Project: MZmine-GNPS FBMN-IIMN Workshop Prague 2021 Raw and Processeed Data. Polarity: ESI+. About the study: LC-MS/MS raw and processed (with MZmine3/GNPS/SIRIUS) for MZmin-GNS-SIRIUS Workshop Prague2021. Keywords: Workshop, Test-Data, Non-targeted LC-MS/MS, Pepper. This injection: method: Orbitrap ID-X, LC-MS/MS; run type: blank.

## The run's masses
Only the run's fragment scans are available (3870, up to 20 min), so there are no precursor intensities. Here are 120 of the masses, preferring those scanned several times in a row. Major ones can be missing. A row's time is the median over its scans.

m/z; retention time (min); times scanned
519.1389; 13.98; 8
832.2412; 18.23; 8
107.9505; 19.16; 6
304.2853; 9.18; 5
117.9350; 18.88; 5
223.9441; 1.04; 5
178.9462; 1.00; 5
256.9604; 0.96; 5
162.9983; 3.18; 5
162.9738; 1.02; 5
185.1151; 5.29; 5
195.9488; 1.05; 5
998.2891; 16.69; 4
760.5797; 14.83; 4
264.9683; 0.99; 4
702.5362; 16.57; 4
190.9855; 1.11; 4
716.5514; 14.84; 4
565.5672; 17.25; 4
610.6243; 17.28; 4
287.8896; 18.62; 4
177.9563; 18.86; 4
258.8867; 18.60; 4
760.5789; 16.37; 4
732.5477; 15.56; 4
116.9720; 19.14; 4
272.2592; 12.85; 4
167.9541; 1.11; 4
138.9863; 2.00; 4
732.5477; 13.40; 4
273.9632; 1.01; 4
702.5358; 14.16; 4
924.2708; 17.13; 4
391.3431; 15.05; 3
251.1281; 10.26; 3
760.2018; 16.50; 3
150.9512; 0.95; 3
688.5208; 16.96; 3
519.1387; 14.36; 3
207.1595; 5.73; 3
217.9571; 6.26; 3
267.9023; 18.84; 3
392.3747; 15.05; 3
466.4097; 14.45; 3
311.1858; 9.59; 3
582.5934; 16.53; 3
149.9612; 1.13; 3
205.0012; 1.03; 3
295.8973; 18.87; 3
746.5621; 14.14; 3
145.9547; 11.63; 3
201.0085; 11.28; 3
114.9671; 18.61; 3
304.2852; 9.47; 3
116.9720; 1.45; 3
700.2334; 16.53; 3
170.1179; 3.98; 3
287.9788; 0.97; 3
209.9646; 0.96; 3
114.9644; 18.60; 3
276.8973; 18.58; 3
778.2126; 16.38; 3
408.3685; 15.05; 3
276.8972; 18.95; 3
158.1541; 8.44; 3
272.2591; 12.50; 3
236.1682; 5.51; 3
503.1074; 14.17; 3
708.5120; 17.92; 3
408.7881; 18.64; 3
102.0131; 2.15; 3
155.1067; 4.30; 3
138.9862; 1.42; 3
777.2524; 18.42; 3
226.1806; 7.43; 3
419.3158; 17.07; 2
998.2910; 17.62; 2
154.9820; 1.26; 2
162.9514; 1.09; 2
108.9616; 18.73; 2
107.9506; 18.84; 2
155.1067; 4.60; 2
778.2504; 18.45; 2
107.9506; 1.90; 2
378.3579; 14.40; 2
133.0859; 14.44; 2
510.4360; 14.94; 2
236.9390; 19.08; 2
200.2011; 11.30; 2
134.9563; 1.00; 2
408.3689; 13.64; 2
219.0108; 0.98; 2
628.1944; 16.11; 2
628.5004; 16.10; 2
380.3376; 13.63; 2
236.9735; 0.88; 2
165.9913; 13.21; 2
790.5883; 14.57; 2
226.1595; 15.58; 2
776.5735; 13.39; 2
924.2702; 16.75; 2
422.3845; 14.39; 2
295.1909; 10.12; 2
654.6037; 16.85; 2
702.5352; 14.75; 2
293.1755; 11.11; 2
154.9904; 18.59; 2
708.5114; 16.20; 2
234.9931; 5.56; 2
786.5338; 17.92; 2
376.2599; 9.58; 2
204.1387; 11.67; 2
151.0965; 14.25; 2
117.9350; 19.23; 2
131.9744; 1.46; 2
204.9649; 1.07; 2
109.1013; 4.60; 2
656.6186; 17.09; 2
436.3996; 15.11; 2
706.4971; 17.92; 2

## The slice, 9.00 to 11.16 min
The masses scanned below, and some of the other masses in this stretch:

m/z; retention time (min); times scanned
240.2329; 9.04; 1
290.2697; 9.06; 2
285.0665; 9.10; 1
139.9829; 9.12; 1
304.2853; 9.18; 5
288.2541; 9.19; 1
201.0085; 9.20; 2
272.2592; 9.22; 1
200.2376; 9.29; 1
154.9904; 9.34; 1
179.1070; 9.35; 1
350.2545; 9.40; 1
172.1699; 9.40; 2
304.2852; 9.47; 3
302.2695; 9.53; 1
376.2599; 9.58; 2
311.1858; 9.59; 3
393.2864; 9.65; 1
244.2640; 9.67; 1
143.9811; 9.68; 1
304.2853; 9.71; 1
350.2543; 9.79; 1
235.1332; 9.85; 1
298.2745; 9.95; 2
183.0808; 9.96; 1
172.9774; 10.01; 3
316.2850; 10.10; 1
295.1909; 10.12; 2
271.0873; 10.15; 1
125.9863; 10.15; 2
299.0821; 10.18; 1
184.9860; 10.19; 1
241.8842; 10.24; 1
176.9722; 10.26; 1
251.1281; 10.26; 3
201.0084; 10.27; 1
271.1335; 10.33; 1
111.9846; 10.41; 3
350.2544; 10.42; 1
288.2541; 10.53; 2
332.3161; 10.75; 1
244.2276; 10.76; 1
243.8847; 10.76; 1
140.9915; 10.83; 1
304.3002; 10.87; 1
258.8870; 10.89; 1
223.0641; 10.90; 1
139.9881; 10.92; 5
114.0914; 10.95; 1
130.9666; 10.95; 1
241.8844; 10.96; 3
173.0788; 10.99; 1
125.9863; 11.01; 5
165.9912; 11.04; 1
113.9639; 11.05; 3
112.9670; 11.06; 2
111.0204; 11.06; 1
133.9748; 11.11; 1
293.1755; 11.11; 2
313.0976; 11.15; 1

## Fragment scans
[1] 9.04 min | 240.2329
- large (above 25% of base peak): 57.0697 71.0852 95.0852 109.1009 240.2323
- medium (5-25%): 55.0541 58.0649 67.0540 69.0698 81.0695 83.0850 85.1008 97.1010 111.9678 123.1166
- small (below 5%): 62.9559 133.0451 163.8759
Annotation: Ion formula C15H30NO+; adduct and structure open. Confidence 1.00.
Assigned peaks:
  240.2323 C15H30NO+ precursor
  123.1166 C9H15+
  109.1009 C8H13+
  97.1010 C7H13+
  95.0852 C7H11+
  85.1008 C6H13+
  83.0850 C6H11+
  81.0695 C6H9+
  71.0852 C5H11+
  69.0698 C5H9+
  67.0540 C5H7+
  58.0649 C3H8N+
  57.0697 C4H9+
  55.0541 C4H7+

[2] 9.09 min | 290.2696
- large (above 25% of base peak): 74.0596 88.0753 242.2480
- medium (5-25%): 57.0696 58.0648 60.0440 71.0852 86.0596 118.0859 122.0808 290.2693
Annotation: Ion formula C16H36NO3+; adduct and structure open. Confidence 0.99. Likely class: Organonitrogen compounds.
Assigned peaks:
  290.2693 C16H36NO3+ precursor
  242.2480 C15H32NO+
  122.0808 C4H12NO3+
  118.0859 C5H12NO2+
  88.0753 C4H10NO+
  86.0596 C4H8NO+
  74.0596 C3H8NO+
  71.0852 C5H11+
  60.0440 C2H6NO+
  58.0648 C3H8N+
  57.0696 C4H9+

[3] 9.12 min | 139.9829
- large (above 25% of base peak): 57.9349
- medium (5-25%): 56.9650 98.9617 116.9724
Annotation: Reads as inorganic or metal-containing ion. Confidence 0.80.

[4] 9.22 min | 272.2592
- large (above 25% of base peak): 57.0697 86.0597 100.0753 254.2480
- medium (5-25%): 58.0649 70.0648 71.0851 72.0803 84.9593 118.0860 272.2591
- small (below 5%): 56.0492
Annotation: Ion formula C16H34NO2+; adduct and structure open. Confidence 1.00.
Assigned peaks:
  272.2591 C16H34NO2+ precursor
  254.2480 C16H32NO+
  118.0860 C5H12NO2+
  100.0753 C5H10NO+
  86.0597 C4H8NO+
  72.0803 C4H10N+
  71.0851 C5H11+
  70.0648 C4H8N+
  58.0649 C3H8N+
  57.0697 C4H9+
  56.0492 C3H6N+

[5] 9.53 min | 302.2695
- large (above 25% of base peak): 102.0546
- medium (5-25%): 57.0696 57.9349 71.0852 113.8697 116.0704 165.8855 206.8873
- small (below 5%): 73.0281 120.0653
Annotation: Tentatively CCCCCCCCCCCCCNC(C(=O)O)C(C)O or a related isomer (C17H35NO3, [M+H]+). Confidence 0.59. Likely class: Carboxylic acids and derivatives.
Assigned peaks:
  120.0653 C4H10NO3+
  116.0704 C5H10NO2+
  102.0546 C4H8NO2+
  73.0281 C3H5O2+
  71.0852 C5H11+
  57.0696 C4H9+

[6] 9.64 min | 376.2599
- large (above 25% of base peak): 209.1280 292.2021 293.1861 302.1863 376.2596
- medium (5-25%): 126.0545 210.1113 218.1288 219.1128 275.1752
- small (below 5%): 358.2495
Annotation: Ion formula C21H34N3O3+; adduct and structure open. Confidence 0.94. Likely class: Benzene and substituted derivatives.
Assigned peaks:
  376.2596 C21H34N3O3+ precursor
  358.2495 C21H32N3O2+
  302.1863 C17H24N3O2+
  293.1861 C16H25N2O3+
  292.2021 C16H26N3O2+
  275.1752 C16H23N2O2+
  219.1128 C12H15N2O2+
  218.1288 C12H16N3O+
  210.1113 C11H16NO3+
  209.1280 C11H17N2O2+
  126.0545 C6H8NO2+

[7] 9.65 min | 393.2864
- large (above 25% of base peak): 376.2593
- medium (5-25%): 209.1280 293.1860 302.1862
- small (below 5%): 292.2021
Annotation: [M+NH4]+ of C21H33N3O3; best candidate, uncertain: CC(C)(C)C(=O)Nc1cc(NC(=O)C(C)(C)C)cc(NC(=O)C(C)(C)C)c1. Confidence 0.65. Likely class: Benzene and substituted derivatives.
Assigned peaks:
  376.2593 C21H34N3O3+
  302.1862 C19H26O3+•
  293.1860 C16H25N2O3+
  292.2021 C16H26N3O2+
  209.1280 C11H17N2O2+
Possible structures for C21H33N3O3 [M+NH4]+ (probability):
  CC(C)(C)C(=O)Nc1cc(NC(=O)C(C)(C)C)cc(NC(=O)C(C)(C)C)c1 65%
  N-[3,5-bis(2-methylbutanoylamino)phenyl]-2-methylbutanamide, CCC(C)C(=O)Nc1cc(NC(=O)C(C)CC)cc(NC(=O)C(C)CC)c1 5%
  none of these 30%

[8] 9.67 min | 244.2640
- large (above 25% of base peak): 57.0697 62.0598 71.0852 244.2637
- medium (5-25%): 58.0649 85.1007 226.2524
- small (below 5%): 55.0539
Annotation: Likely formula C15H33NO ([M+H]+, ion C15H34NO+). Confidence 0.97.
Assigned peaks:
  244.2637 C15H34NO+ precursor
  226.2524 C15H32N+
  85.1007 C6H13+
  71.0852 C5H11+
  62.0598 C2H8NO+
  58.0649 C3H8N+
  57.0697 C4H9+
  55.0539 C4H7+
Possible structures for C15H33NO [M+H]+ (probability):
  2-(tridecan-2-ylamino)ethanol, CCCCCCCCCCCC(C)NCCO 15%
  none of these 85%

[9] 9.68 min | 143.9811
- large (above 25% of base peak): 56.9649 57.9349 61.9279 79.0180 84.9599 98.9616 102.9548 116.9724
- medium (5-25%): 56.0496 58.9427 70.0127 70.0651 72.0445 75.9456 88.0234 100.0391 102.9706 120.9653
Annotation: Reads as inorganic or metal-containing ion. Confidence 0.80.

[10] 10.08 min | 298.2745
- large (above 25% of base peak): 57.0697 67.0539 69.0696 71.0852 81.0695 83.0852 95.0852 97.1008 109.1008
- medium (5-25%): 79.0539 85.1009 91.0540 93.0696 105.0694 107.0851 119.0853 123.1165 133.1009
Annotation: Ion formula C18H36NO2+; adduct and structure open. Confidence 1.00.
Assigned peaks:
  133.1009 C10H13+
  123.1165 C9H15+
  119.0853 C9H11+
  109.1008 C8H13+
  107.0851 C8H11+
  105.0694 C8H9+
  97.1008 C7H13+
  95.0852 C7H11+
  93.0696 C7H9+
  91.0540 C7H7+
  85.1009 C6H13+
  83.0852 C6H11+
  81.0695 C6H9+
  79.0539 C6H7+
  71.0852 C5H11+
  69.0696 C5H9+
  67.0539 C5H7+
  57.0697 C4H9+

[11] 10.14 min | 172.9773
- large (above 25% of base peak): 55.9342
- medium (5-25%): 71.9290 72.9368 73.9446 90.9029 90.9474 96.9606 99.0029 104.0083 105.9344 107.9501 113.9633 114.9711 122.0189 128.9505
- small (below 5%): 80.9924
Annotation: Reads as inorganic or metal-containing ion. Confidence 0.80.

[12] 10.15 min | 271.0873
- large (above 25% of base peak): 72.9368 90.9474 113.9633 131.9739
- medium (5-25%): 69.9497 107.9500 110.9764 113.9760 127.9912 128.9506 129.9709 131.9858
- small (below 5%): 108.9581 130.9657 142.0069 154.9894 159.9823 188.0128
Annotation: Probably not a sample metabolite as such: iron adduct ion, FeC11H21NO3+. Confidence 0.73.

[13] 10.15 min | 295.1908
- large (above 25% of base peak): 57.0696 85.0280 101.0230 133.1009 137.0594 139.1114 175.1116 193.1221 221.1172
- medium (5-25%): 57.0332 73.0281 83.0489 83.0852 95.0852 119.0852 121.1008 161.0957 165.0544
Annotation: Ion formula C17H27O4+; adduct and structure open. Confidence 1.00.
Assigned peaks:
  221.1172 C13H17O3+
  193.1221 C12H17O2+
  175.1116 C12H15O+
  165.0544 C9H9O3+
  161.0957 C11H13O+
  139.1114 C9H15O+
  137.0594 C8H9O2+
  133.1009 C10H13+
  121.1008 C9H13+
  119.0852 C9H11+
  101.0230 C4H5O3+
  95.0852 C7H11+
  85.0280 C4H5O2+
  83.0852 C6H11+
  83.0489 C5H7O+
  73.0281 C3H5O2+
  57.0696 C4H9+
  57.0332 C3H5O+

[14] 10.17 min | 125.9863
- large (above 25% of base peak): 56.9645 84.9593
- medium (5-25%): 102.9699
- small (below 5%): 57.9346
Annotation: Probably not a sample metabolite as such: calcium adduct ion, CaC3H4NO2+. Confidence 0.65.

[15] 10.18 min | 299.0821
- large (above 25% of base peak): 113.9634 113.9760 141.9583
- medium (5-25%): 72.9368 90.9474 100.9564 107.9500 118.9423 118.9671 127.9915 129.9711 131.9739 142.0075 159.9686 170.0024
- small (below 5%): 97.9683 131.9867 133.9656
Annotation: Probably not a sample metabolite as such: iron adduct ion, FeC12H21NO4+. Confidence 0.81.

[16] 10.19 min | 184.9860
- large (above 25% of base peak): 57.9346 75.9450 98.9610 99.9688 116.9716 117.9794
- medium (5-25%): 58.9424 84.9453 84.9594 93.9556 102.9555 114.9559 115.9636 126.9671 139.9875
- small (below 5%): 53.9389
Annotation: Reads as inorganic or metal-containing ion. Confidence 0.80.

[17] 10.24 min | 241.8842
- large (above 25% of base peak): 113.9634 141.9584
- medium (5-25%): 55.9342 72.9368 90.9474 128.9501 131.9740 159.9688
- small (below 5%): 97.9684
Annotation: Reads as inorganic or metal-containing ion. Confidence 0.80.

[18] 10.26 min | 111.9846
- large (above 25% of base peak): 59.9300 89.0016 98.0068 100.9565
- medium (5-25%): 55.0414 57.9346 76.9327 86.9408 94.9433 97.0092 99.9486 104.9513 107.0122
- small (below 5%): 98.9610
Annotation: Reads as inorganic or metal-containing ion. Confidence 0.80.

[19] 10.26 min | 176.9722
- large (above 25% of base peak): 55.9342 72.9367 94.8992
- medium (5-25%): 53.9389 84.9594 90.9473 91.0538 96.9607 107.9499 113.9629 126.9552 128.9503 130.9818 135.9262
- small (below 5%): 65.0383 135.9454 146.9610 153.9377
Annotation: Reads as inorganic or metal-containing ion. Confidence 0.80.

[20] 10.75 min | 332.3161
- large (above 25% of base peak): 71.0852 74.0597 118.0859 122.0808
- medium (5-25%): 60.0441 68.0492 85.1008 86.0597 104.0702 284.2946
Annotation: Likely formula C19H42NO3 ([M]+, ion C19H42NO3+). Confidence 0.86.
Assigned peaks:
  284.2946 C18H38NO+
  122.0808 C4H12NO3+
  118.0859 C5H12NO2+
  104.0702 C4H10NO2+
  86.0597 C4H8NO+
  85.1008 C6H13+
  74.0597 C3H8NO+
  71.0852 C5H11+
  68.0492 C4H6N+
  60.0441 C2H6NO+
Possible structures for C19H42NO3 [M]+ (probability):
  CCCCCCCCCCCCCCC[N+](O)(CCO)CCO (in silico) 20%
  none of these 80%

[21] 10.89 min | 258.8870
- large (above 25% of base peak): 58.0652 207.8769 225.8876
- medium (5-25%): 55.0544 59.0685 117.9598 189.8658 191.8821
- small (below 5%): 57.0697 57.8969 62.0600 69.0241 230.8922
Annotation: Reads as inorganic or metal-containing ion. A better scan would help confirm this. Confidence 0.78.

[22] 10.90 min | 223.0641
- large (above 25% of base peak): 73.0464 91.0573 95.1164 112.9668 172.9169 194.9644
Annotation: Reads as metal adduct ion. A better scan would help confirm this. Confidence 0.82.

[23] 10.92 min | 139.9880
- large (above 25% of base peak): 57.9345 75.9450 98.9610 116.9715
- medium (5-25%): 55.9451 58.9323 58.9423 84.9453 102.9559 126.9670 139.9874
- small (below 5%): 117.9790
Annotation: Reads as inorganic or metal-containing ion. Confidence 0.80.

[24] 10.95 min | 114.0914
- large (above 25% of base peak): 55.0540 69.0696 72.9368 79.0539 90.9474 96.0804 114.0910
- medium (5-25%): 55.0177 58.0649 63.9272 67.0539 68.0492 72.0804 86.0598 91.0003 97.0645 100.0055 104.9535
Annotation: Likely formula C6H11NO ([M+H]+, ion C6H12NO+). Confidence 0.79.
Assigned peaks:
  114.0910 C6H12NO+ precursor
  97.0645 C6H9O+
  96.0804 C6H10N+
  86.0598 C4H8NO+
  79.0539 C6H7+
  72.0804 C4H10N+
  69.0696 C5H9+
  68.0492 C4H6N+
  67.0539 C5H7+
  58.0649 C3H8N+
  55.0540 C4H7+
  55.0177 C3H3O+
Possible structures (probability):
  Caprolactam, OC1=NCCCCC1 as [M+H]+ 12%
  Aminocaproic acid, NCCCCCC(=O)O as [M+H-H2O]+ 4%
  Leucine, CC(C)CC(N)C(=O)O as [M+H-H2O]+ 4%
  3-iminohexan-2-one, CCCC(=N)C(C)=O as [M+H]+ 3%
  none of these 77%

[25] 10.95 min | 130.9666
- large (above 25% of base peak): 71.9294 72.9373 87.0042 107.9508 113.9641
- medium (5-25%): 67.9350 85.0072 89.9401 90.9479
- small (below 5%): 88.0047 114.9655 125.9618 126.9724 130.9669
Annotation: Reads as inorganic or metal-containing ion. Confidence 0.80.

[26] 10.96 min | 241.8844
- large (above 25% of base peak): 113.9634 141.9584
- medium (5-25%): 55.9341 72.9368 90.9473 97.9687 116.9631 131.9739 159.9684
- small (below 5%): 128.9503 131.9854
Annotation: Reads as inorganic or metal-containing ion. Confidence 0.80.

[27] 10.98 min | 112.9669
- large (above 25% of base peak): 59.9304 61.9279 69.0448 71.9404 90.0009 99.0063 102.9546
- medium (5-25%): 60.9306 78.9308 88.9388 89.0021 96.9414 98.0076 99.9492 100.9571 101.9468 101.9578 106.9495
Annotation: Reads as inorganic or metal-containing ion. Confidence 0.80.

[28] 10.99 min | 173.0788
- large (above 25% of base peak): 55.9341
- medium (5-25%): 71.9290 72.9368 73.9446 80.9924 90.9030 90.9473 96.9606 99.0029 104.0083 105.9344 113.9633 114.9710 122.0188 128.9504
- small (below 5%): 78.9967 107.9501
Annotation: Reads as inorganic or metal-containing ion. Confidence 0.80.

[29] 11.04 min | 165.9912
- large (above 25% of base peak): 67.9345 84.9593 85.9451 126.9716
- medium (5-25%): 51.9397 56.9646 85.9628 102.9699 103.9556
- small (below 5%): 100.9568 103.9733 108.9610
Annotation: Reads as inorganic or metal-containing ion. Confidence 0.80.

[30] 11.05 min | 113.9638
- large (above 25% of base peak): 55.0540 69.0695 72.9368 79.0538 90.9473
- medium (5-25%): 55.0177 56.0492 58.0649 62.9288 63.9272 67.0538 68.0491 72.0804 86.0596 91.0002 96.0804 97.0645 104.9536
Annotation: Formula: undetermined. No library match.

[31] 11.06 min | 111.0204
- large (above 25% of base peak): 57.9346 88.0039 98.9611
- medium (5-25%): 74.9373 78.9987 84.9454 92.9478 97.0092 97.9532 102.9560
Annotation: Reads as inorganic or metal-containing ion. Confidence 0.80.

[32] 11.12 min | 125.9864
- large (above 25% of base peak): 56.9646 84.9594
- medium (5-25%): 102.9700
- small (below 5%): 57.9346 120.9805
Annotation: Probably not a sample metabolite as such: calcium adduct ion, CaC3H4NO2+. Confidence 0.65.

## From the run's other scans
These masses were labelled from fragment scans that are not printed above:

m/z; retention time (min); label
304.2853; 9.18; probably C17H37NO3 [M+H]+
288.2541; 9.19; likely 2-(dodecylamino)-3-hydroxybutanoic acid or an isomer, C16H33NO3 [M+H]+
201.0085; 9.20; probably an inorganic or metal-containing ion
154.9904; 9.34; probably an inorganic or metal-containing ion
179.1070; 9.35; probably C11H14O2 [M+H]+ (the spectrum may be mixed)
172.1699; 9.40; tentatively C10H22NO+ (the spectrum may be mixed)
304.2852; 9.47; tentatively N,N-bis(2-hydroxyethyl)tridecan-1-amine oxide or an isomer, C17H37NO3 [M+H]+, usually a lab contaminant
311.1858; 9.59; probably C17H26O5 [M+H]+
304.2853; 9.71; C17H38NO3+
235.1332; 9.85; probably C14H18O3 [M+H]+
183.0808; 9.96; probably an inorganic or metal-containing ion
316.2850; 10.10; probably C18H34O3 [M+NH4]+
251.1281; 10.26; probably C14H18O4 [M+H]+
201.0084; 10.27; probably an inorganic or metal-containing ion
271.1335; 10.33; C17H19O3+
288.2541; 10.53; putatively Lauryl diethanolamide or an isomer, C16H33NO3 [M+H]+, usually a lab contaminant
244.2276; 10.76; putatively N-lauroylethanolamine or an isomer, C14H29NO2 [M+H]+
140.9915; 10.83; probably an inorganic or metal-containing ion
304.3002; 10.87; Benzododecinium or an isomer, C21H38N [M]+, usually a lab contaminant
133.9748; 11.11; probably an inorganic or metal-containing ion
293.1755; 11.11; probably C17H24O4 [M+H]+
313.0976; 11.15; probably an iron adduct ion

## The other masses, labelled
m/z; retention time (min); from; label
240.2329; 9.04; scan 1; C15H30NO+
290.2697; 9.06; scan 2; C16H36NO3+
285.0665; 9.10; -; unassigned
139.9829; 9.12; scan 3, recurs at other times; probably an inorganic or metal-containing ion (perhaps background, or a peak's tail)
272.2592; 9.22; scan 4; C16H34NO2+
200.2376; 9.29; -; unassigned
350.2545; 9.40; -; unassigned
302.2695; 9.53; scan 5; tentatively CCCCCCCCCCCCCNC(C(=O)O)C(C)O or an isomer, C17H35NO3 [M+H]+
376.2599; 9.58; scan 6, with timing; probably [M+H]+ of the molecule that gives 393.2864 (C21H33N3O3), usually a lab contaminant
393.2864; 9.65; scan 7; tentatively CC(C)(C)C(=O)Nc1cc(NC(=O)C(C)(C)C)cc(NC(=O)C(C)(C)C)c1, C21H33N3O3 [M+NH4]+, usually a lab contaminant
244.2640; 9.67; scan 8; probably C15H33NO [M+H]+
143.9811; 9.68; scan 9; probably an inorganic or metal-containing ion
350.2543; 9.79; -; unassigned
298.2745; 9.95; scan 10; C18H36NO2+
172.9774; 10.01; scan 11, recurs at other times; probably an inorganic or metal-containing ion (perhaps background, or a peak's tail)
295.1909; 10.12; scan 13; C17H27O4+
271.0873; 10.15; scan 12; probably an iron adduct ion
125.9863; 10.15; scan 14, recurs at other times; probably a calcium adduct ion (perhaps background, or a peak's tail)
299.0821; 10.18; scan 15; probably an iron adduct ion
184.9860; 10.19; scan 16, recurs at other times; probably an inorganic or metal-containing ion (perhaps background, or a peak's tail)
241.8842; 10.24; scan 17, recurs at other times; probably an inorganic or metal-containing ion (perhaps background, or a peak's tail)
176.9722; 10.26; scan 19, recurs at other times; probably an inorganic or metal-containing ion (perhaps background, or a peak's tail)
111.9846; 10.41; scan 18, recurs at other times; probably an inorganic or metal-containing ion (perhaps background, or a peak's tail)
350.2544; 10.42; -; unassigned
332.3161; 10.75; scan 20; probably C19H42NO3 [M]+
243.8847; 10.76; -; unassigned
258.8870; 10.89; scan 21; probably an inorganic or metal-containing ion
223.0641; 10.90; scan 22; probably a metal adduct ion
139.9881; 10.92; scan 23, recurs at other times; probably an inorganic or metal-containing ion (perhaps background, or a peak's tail)
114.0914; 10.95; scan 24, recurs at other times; probably C6H11NO [M+H]+ (perhaps background, or a peak's tail)
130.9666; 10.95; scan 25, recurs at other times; probably an inorganic or metal-containing ion (perhaps background, or a peak's tail)
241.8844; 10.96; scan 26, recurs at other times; probably an inorganic or metal-containing ion (perhaps background, or a peak's tail)
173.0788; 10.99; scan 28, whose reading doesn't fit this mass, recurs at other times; unassigned (perhaps background, or a peak's tail)
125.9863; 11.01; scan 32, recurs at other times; probably a calcium adduct ion (perhaps background, or a peak's tail)
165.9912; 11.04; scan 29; probably an inorganic or metal-containing ion
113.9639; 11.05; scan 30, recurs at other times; unassigned (perhaps background, or a peak's tail)
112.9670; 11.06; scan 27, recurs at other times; probably an inorganic or metal-containing ion (perhaps background, or a peak's tail)
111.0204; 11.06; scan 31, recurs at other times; probably an inorganic or metal-containing ion (perhaps background, or a peak's tail)

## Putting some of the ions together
- At 9.65 min, 2 masses probably come from one molecule, tentatively CC(C)(C)C(=O)Nc1cc(NC(=O)C(C)(C)C)cc(NC(=O)C(C)(C)C)c1 (C21H33N3O3), usually a lab contaminant: 393.2864 [M+NH4]+ and 376.2599 [M+H]+.